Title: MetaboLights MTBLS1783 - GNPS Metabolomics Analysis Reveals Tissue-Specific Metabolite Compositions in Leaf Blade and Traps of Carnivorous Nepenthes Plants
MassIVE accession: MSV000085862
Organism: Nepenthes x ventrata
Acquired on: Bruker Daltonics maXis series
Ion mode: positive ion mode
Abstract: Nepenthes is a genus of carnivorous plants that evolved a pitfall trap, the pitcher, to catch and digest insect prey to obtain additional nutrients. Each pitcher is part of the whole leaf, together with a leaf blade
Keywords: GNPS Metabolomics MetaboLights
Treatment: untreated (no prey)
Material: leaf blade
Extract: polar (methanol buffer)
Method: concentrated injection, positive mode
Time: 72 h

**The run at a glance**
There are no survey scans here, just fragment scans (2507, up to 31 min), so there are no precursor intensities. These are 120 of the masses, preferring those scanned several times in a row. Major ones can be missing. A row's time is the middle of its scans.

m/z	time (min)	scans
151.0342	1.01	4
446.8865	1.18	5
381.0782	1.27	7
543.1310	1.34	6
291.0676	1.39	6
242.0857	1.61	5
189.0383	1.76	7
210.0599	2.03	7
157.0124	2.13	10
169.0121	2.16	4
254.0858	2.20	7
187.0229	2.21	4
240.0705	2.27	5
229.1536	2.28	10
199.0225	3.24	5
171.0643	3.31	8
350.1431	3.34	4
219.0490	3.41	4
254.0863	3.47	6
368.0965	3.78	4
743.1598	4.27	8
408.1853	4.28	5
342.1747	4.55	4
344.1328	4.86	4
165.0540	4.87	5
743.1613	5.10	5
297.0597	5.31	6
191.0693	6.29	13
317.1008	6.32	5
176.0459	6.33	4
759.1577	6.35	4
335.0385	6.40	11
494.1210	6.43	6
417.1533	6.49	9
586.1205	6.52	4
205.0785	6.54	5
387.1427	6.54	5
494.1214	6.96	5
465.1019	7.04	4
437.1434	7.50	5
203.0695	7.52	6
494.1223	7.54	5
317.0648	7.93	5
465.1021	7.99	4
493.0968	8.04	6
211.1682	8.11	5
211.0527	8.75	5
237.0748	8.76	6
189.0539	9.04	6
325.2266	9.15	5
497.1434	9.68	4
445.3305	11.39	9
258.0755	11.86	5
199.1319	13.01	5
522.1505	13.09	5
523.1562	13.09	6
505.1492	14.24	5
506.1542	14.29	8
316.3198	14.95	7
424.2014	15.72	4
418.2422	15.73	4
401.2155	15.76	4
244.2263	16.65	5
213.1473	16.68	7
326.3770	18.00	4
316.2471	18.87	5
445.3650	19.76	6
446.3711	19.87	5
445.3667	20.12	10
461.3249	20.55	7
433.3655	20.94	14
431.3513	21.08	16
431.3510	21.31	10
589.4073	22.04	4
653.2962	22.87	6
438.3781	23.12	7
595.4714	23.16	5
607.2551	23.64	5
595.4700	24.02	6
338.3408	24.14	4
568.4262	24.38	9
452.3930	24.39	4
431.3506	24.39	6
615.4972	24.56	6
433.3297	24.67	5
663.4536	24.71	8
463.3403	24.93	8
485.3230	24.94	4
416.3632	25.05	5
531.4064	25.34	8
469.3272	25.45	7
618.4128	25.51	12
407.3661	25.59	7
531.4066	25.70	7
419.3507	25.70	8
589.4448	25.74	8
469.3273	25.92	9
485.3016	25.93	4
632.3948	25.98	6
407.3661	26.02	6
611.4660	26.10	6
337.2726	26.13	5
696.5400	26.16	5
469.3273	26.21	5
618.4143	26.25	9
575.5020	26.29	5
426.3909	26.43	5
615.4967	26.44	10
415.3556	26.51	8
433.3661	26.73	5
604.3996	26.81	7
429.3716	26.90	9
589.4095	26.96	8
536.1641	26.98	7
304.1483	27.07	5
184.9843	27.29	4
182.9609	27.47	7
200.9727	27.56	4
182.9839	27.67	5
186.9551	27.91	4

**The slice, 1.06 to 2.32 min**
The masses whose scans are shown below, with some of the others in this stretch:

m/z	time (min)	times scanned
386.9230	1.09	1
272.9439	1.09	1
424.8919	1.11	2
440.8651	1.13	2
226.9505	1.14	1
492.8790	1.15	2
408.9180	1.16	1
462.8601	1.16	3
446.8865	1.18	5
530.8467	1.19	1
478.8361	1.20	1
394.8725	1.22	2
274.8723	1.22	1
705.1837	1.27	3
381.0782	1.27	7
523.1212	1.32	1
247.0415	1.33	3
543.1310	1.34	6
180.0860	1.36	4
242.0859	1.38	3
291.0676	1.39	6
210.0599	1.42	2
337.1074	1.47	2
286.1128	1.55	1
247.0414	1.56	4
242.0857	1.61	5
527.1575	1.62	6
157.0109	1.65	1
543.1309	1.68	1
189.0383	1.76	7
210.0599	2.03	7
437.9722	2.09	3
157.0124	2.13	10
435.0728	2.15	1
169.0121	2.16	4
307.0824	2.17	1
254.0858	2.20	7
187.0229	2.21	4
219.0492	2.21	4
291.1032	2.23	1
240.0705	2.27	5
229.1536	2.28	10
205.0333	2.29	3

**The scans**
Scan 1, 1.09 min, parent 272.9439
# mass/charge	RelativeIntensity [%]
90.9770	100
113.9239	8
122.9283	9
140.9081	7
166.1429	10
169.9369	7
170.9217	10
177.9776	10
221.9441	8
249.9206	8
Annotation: Likely inorganic or metal-containing ion. (p = 0.65)

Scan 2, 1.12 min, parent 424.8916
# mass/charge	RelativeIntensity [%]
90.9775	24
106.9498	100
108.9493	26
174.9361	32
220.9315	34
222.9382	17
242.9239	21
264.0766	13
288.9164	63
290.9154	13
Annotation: Likely inorganic or metal-containing ion. (p = 0.65)

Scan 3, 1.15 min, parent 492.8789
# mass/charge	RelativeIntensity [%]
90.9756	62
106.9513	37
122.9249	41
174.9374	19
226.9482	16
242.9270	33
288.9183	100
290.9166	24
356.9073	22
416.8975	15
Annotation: Likely inorganic or metal-containing ion. (p = 0.65)

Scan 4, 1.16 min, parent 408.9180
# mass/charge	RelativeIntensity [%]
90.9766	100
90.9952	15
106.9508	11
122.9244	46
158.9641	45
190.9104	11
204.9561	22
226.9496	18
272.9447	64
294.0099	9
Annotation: Likely inorganic or metal-containing ion. (p = 0.80)

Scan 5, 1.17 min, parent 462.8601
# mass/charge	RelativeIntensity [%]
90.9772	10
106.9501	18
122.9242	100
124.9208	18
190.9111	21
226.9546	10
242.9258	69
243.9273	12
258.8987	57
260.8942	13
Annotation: Likely inorganic or metal-containing ion. (p = 0.80)

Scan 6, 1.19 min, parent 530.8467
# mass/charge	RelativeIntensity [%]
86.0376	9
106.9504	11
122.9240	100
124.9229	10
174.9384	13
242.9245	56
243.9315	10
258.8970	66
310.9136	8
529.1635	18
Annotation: Likely inorganic or metal-containing ion. (p = 0.80)

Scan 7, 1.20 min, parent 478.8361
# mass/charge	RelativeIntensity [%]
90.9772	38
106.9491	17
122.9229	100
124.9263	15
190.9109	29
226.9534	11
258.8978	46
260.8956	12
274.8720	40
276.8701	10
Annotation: Likely inorganic or metal-containing ion. (p = 0.80)

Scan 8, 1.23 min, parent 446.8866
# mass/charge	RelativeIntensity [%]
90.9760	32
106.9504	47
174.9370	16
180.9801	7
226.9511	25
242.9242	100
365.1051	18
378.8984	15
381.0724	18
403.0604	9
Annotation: Likely inorganic or metal-containing ion. (p = 0.80)

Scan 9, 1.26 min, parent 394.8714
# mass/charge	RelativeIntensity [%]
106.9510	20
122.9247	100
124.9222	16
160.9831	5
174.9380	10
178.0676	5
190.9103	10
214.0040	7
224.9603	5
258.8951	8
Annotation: Likely inorganic or metal-containing ion. (p = 0.80)

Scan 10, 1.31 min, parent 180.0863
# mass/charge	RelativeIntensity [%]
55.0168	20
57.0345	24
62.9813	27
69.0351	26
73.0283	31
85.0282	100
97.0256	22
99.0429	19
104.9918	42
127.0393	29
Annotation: Ion formula C6H14NO5+; adduct and structure open. (p = 1.00).
Peak assignments:
127.0393 = C6H7O3+ (loss of 2 H2O + NH3)
99.0429 = C5H7O2+
85.0282 = C4H5O2+
73.0283 = C3H5O2+
55.0168 = C3H3O+

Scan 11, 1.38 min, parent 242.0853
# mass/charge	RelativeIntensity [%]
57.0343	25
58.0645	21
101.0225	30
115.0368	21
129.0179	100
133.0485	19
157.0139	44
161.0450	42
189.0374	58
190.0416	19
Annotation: Ion formula C7H16NO8+; adduct and structure open. (p = 1.00).
Peak assignments:
161.0450 = C6H9O5+
133.0485 = C5H9O4+
129.0179 = C5H5O4+
101.0225 = C4H5O3+
57.0343 = C3H5O+

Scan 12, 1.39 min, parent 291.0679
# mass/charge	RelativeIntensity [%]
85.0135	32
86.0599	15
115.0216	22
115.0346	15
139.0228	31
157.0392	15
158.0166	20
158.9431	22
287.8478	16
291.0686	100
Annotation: Best ion formula, uncertain: C9H16NaO9+. This scan alone may not settle the call.

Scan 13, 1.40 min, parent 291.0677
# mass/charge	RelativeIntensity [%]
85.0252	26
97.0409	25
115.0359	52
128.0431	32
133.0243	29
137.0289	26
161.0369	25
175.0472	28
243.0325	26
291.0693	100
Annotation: Best ion formula, uncertain: C9H16NaO9+. This scan alone may not settle the call.

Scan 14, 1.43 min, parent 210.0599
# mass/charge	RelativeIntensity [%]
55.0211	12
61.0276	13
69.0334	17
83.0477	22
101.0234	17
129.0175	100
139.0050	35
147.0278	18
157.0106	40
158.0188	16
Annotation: Ion formula C6H12NO7+; adduct and structure open. (p = 1.00).
Peak assignments:
147.0278 = C5H7O5+ (loss of CH5NO2)
129.0175 = C5H5O4+
101.0234 = C4H5O3+
69.0334 = C4H5O+
61.0276 = C2H5O2+
Chance of each structure for C6H8O7 [M+NH4]+:
0.35 Citric acid, O=C(O)CC(O)(CC(=O)O)C(=O)O
0.65 something else

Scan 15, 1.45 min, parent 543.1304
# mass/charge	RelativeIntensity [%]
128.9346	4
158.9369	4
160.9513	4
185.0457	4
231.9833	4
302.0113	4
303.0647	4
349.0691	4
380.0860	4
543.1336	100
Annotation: Best ion formula, uncertain: C21H28NaO15+. This scan alone may not settle the call.

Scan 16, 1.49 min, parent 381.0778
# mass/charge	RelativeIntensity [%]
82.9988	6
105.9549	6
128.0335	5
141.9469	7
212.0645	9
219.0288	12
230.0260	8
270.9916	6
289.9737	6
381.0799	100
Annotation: Best ion formula, uncertain: C15H18NaO10+. This scan alone may not settle the call.

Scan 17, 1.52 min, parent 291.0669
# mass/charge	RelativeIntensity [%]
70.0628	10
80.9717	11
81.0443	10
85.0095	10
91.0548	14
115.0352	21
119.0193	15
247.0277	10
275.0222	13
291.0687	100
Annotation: Best ion formula, uncertain: C9H16NaO9+. This scan alone may not settle the call.

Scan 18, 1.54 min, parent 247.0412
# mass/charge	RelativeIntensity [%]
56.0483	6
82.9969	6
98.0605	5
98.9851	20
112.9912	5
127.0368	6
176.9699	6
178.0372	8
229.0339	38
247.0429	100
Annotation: Ion formula C7H12NaO8+; adduct and structure open. This ion alone may not settle the call.

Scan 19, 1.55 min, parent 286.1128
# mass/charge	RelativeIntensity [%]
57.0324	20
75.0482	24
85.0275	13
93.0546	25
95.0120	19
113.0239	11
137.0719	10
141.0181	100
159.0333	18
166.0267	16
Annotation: Best ion formula, uncertain: C9H20NO9+. This scan alone may not settle the call. (p = 0.74).
Peak assignments:
141.0181 = C6H5O4+
113.0239 = C5H5O3+
95.0120 = C5H3O2+
93.0546 = C3H9O3+
85.0275 = C4H5O2+
57.0324 = C3H5O+

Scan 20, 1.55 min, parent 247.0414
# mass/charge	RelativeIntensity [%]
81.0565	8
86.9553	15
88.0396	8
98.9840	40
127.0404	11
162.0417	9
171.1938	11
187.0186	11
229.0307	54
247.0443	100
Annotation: Neutral losses: H2O to 229.0307.

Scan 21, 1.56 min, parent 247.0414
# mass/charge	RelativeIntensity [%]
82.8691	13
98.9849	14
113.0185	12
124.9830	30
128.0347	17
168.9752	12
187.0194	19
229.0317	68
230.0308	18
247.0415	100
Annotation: Ion formula C7H12NaO8+; adduct and structure open. This ion alone may not settle the call.

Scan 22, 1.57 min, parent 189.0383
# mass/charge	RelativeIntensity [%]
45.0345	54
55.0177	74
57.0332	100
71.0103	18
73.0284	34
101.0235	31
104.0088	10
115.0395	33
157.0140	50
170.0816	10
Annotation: Likely formula C7H8O6 ([M+H]+, ion C7H9O6+). This scan alone may not settle the call. (p = 0.85).
Peak assignments:
115.0395 = C5H7O3+ (loss of C2H2O3)
101.0235 = C4H5O3+ (loss of C3H4O3)
73.0284 = C3H5O2+
57.0332 = C3H5O+
55.0177 = C3H3O+
Chance of each structure for C7H8O6 [M+H]+:
0.07 COC(=O)C(O)C1OC(=O)C=C1O
0.06 COC(=O)C1OC(=O)C(O)=C1OC (in silico)
0.05 methyl 5-hydroxy-3,4-dioxooxane-2-carboxylate, COC(=O)C1OCC(O)C(=O)C1=O
0.82 something else

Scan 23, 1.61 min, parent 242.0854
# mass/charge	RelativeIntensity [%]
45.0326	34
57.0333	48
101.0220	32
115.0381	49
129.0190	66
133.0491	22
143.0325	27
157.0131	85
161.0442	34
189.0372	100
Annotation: Likely formula C7H12O8 ([M+NH4]+, ion C7H16NO8+). (p = 0.95).
Peak assignments:
161.0442 = C6H9O5+
157.0131 = C6H5O5+
143.0325 = C6H7O4+
133.0491 = C5H9O4+
115.0381 = C5H7O3+
57.0333 = C3H5O+
45.0326 = C2H5O+

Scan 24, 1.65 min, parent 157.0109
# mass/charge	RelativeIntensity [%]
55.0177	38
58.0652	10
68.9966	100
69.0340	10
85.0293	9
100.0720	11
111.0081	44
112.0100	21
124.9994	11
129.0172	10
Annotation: Small ions: 55.0177 C3H3O+.

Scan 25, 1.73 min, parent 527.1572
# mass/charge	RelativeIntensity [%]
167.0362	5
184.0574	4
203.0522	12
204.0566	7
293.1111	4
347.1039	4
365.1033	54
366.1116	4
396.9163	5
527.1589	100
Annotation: Likely formula C18H32O16 ([M+Na]+, ion C18H32NaO16+). (p = 0.80). Class: Organooxygen compounds.
Peak assignments:
527.1589 = precursor
365.1033 = C12H22NaO11+
204.0566 = C15H8O+•
203.0522 = C6H12NaO6+
Chance of each structure for C18H32O16 [M+Na]+:
0.17 Melezitose, OCC1OC(OC2C(O)C(CO)OC2(CO)OC2OC(CO)C(O)C(O)C2O)C(O)C(O)C1O
0.83 something else

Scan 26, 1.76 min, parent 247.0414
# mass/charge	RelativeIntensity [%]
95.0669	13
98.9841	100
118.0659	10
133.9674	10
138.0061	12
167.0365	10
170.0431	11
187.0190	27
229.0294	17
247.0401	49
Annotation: Appears at about the same time as scan 23, and together they fit one molecule, C7H12O8, as [M+NH4]+ there and [M+Na]+ here. The ion is then C7H12NaO8+.

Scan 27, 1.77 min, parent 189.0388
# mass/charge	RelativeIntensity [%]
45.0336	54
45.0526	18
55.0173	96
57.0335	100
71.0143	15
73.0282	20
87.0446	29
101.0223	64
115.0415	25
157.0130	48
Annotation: Likely formula C7H8O6 ([M+H]+, ion C7H9O6+). (p = 0.90).
Peak assignments:
157.0130 = C6H5O5+ (loss of CH4O)
101.0223 = C4H5O3+ (loss of C3H4O3)
87.0446 = C4H7O2+
73.0282 = C3H5O2+
57.0335 = C3H5O+
55.0173 = C3H3O+
45.0336 = C2H5O+
Chance of each structure for C7H8O6 [M+H]+:
0.05 5-(1-hydroxy-2-methoxyethyl)oxolane-2,3,4-trione, COCC(O)C1OC(=O)C(=O)C1=O
0.04 COC1=C(O)C(=O)OC1C(=O)CO (in silico)
0.04 COC(=O)C1OC(=O)C(O)=C1OC (in silico)
0.87 something else

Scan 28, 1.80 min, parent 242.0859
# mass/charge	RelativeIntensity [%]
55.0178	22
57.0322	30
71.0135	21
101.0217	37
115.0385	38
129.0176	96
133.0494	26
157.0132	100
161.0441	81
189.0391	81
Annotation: Likely formula C7H12O8 ([M+NH4]+, ion C7H16NO8+). (p = 0.94).
Peak assignments:
189.0391 = C7H9O6+ (loss of 2 H2O + NH3)
161.0441 = C6H9O5+
157.0132 = C6H5O5+
133.0494 = C5H9O4+
129.0176 = C5H5O4+
115.0385 = C5H7O3+
71.0135 = C3H3O2+
55.0178 = C3H3O+

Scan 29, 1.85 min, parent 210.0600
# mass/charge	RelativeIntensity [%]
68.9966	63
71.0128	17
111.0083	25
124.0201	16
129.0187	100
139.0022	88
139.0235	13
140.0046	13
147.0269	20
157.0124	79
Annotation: Likely Citric acid, O=C(O)CC(O)(CC(=O)O)C(=O)O (C6H8O7, [M+NH4]+). (p = 0.80). Class: Carboxylic acids and derivatives.
Peak assignments:
157.0124 = C6H5O5+ (loss of 2 H2O + NH3)
139.0235 = C3H7O6+ (loss of C3H5NO)
129.0187 = C5H5O4+
111.0083 = C5H3O3+
71.0128 = C3H3O2+
68.9966 = C3HO2+
Chance of each structure for C6H8O7 [M+NH4]+:
0.80 Citric acid, O=C(O)CC(O)(CC(=O)O)C(=O)O
0.20 something else

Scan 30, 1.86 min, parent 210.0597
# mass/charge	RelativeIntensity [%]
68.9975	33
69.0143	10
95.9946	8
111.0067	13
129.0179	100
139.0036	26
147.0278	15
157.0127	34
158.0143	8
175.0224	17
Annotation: [M+NH4]+ of C6H8O7; best candidate, uncertain: Citric acid, O=C(O)CC(O)(CC(=O)O)C(=O)O. This scan alone may not settle the call. (p = 0.53).
Peak assignments:
175.0224 = C6H7O6+ (loss of H2O + NH3)
157.0127 = C6H5O5+ (loss of 2 H2O + NH3)
147.0278 = C5H7O5+ (loss of CH5NO2)
129.0179 = C5H5O4+
111.0067 = C5H3O3+
68.9975 = C3HO2+
Chance of each structure for C6H8O7 [M+NH4]+:
0.53 Citric acid, O=C(O)CC(O)(CC(=O)O)C(=O)O
0.47 something else

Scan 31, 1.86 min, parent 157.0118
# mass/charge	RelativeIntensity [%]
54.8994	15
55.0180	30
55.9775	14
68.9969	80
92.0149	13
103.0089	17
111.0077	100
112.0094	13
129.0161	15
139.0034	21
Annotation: Likely formula C6H4O5 ([M+H]+, ion C6H5O5+). This scan alone may not settle the call. (p = 0.91).
Peak assignments:
111.0077 = C5H3O3+ (loss of CH2O2)
68.9969 = C3HO2+ (loss of C3H4O3)
55.0180 = C3H3O+
Chance of each structure for C6H4O5 [M+H]+:
0.08 4-hydroxy-6-oxopyran-2-carboxylic acid, O=C(O)c1cc(O)cc(=O)o1
0.08 2-hydroxy-6-oxopyran-4-carboxylic acid, O=C(O)c1cc(O)oc(=O)c1
0.05 4-hydroxy-6-oxopyran-3-carboxylic acid, O=C(O)c1coc(=O)cc1O
0.79 something else

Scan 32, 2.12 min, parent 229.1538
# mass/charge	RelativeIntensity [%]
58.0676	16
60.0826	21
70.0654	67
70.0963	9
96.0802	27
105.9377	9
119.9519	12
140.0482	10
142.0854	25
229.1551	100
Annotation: Likely formula C11H20N2O3 ([M+H]+, ion C11H21N2O3+).

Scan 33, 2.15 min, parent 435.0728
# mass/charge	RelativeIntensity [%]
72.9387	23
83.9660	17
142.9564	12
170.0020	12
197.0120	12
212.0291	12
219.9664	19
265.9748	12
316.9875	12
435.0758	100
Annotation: Likely inorganic or metal-containing ion. (p = 0.65)

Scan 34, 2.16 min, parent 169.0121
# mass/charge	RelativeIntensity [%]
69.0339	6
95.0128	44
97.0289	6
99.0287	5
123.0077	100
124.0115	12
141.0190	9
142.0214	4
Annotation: Likely formula C7H4O5 ([M+H]+, ion C7H5O5+). This scan alone may not settle the call. (p = 0.88).
Peak assignments:
97.0289 = C5H5O2+ (loss of C2O3)
95.0128 = C5H3O2+ (loss of C2H2O3)
69.0339 = C4H5O+ (loss of C3O4)
Chance of each structure for C7H4O5 [M+H]+:
0.17 3-(2,5-dioxofuran-3-yl)prop-2-enoic acid, O=C(O)C=CC1=CC(=O)OC1=O
0.06 6-formyl-4-oxopyran-2-carboxylic acid, O=Cc1cc(=O)cc(C(=O)O)o1
0.04 O=Cc1cc(C(=O)O)oc(=O)c1 (in silico)
0.03 O=Cc1ccc(C(=O)O)oc1=O (in silico)
0.70 something else

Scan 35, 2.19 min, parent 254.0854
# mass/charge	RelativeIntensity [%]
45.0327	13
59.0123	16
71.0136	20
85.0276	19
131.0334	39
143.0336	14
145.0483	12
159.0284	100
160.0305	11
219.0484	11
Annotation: Likely formula C8H12O8 ([M+NH4]+, ion C8H16NO8+). (p = 0.94).
Peak assignments:
219.0484 = C8H11O7+ (loss of H2O + NH3)
159.0284 = C6H7O5+
145.0483 = C6H9O4+
143.0336 = C6H7O4+
131.0334 = C5H7O4+
85.0276 = C4H5O2+
71.0136 = C3H3O2+
59.0123 = C2H3O2+
45.0327 = C2H5O+
Chance of each structure for C8H12O8 [M+NH4]+:
0.11 COC(=O)C(O)C(O)(CC(=O)O)C(=O)OC
0.04 COC(=O)C1OC(O)C(O)OC1C(=O)OC (in silico)
0.85 something else

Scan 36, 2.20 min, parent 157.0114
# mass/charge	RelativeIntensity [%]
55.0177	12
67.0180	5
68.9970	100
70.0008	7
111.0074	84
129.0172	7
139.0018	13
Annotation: Likely formula C6H4O5 ([M+H]+, ion C6H5O5+). (p = 0.97).
Peak assignments:
129.0172 = C5H5O4+ (loss of CO)
111.0074 = C5H3O3+ (loss of CH2O2)
68.9970 = C3HO2+ (loss of C3H4O3)
67.0180 = C4H3O+ (loss of C2H2O4)
55.0177 = C3H3O+
Chance of each structure for C6H4O5 [M+H]+:
0.09 4-hydroxy-6-oxopyran-2-carboxylic acid, O=C(O)c1cc(O)cc(=O)o1
0.09 2-hydroxy-6-oxopyran-4-carboxylic acid, O=C(O)c1cc(O)oc(=O)c1
0.06 4-hydroxy-6-oxopyran-3-carboxylic acid, O=C(O)c1coc(=O)cc1O
0.76 something else

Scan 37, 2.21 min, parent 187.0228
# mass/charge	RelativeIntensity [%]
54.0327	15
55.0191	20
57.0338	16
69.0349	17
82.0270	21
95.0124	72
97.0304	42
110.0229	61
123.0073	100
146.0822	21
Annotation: Likely formula C7H6O6 ([M+H]+, ion C7H7O6+).

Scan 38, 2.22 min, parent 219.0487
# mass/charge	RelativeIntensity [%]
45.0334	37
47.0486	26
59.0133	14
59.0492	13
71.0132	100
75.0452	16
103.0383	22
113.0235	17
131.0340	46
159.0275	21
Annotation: Comes out with scan 35, and the two masses fit one molecule, C8H12O8, as [M+NH4]+ there and [M+H-H2O]+ here. That would make the ion C8H11O7+.
Peak assignments:
159.0275 = C6H7O5+ (loss of C2H4O2)
131.0340 = C5H7O4+ (loss of C3H4O3)
113.0235 = C5H5O3+
103.0383 = C4H7O3+
71.0132 = C3H3O2+
59.0492 = C3H7O+
59.0133 = C2H3O2+
47.0486 = C2H7O+
45.0334 = C2H5O+
Chance of each structure for C8H10O7 [M+H]+:
0.07 dimethyl (2S,3S)-3-hydroxy-5-oxooxolane-2,3-dicarboxylate, COC(=O)C1OC(=O)CC1(O)C(=O)OC (in silico)
0.03 COC(=O)C(O)C1OC(=O)C(OC)=C1O (in silico)
0.90 something else

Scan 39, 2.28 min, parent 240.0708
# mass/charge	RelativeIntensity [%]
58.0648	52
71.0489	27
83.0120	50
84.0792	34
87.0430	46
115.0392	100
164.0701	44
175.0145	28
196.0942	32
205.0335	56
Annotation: Neutral losses: H2O + NH3 to 205.0335. Small ions: 115.0392 C5H7O3+.

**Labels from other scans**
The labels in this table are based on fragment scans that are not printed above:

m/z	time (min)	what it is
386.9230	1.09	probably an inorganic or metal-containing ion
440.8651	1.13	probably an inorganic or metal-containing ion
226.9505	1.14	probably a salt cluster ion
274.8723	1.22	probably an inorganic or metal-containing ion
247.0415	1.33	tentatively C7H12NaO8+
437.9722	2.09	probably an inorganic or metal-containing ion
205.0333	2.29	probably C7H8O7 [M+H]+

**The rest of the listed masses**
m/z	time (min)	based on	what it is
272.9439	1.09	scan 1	probably an inorganic or metal-containing ion
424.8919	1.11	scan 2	probably an inorganic or metal-containing ion
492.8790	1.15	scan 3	probably an inorganic or metal-containing ion
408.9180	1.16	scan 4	probably an inorganic or metal-containing ion
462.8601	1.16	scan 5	probably an inorganic or metal-containing ion
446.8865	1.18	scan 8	probably an inorganic or metal-containing ion
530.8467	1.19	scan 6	probably an inorganic or metal-containing ion
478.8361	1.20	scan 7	probably an inorganic or metal-containing ion
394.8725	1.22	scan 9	probably an inorganic or metal-containing ion
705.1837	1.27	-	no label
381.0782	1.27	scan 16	tentatively C15H18NaO10+
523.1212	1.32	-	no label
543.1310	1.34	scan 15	tentatively C21H28NaO15+
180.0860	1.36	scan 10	C6H14NO5+
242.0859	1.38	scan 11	C7H16NO8+
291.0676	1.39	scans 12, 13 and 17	tentatively C9H16NaO9+
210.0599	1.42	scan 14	C6H12NO7+
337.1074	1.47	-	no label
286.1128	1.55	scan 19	tentatively C9H20NO9+
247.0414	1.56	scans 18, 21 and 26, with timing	probably [M+Na]+ of the molecule that gives 242.0857 (C7H12O8)
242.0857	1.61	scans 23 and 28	probably C7H12O8 [M+NH4]+
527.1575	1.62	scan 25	probably C18H32O16 [M+Na]+
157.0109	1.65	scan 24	no label
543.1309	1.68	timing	probably [M+K]+ of the molecule that gives 527.1575 (C18H32O16)
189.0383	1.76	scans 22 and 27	probably C7H8O6 [M+H]+
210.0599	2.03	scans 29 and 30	likely Citric acid, C6H8O7 [M+NH4]+
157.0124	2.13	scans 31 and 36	probably C6H4O5 [M+H]+
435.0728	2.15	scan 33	probably an inorganic or metal-containing ion
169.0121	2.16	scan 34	probably C7H4O5 [M+H]+
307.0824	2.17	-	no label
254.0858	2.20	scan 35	probably C8H12O8 [M+NH4]+
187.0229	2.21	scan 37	probably C7H6O6 [M+H]+
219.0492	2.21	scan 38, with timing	probably [M+H-H2O]+ of the molecule that gives 254.0858 (C8H12O8)
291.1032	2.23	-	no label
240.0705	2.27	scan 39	no label
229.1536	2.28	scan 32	probably C11H20N2O3 [M+H]+

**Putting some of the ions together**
- At 1.61 min, 2 masses probably come from one molecule, C7H12O8: 242.0857 [M+NH4]+ and 247.0414 [M+Na]+.
- At 1.62 min, 2 masses probably come from one molecule, C18H32O16: 527.1575 [M+Na]+ and 543.1309 [M+K]+.
- At 2.20 min, 2 masses probably come from one molecule, C8H12O8: 254.0858 [M+NH4]+ and 219.0492 [M+H-H2O]+.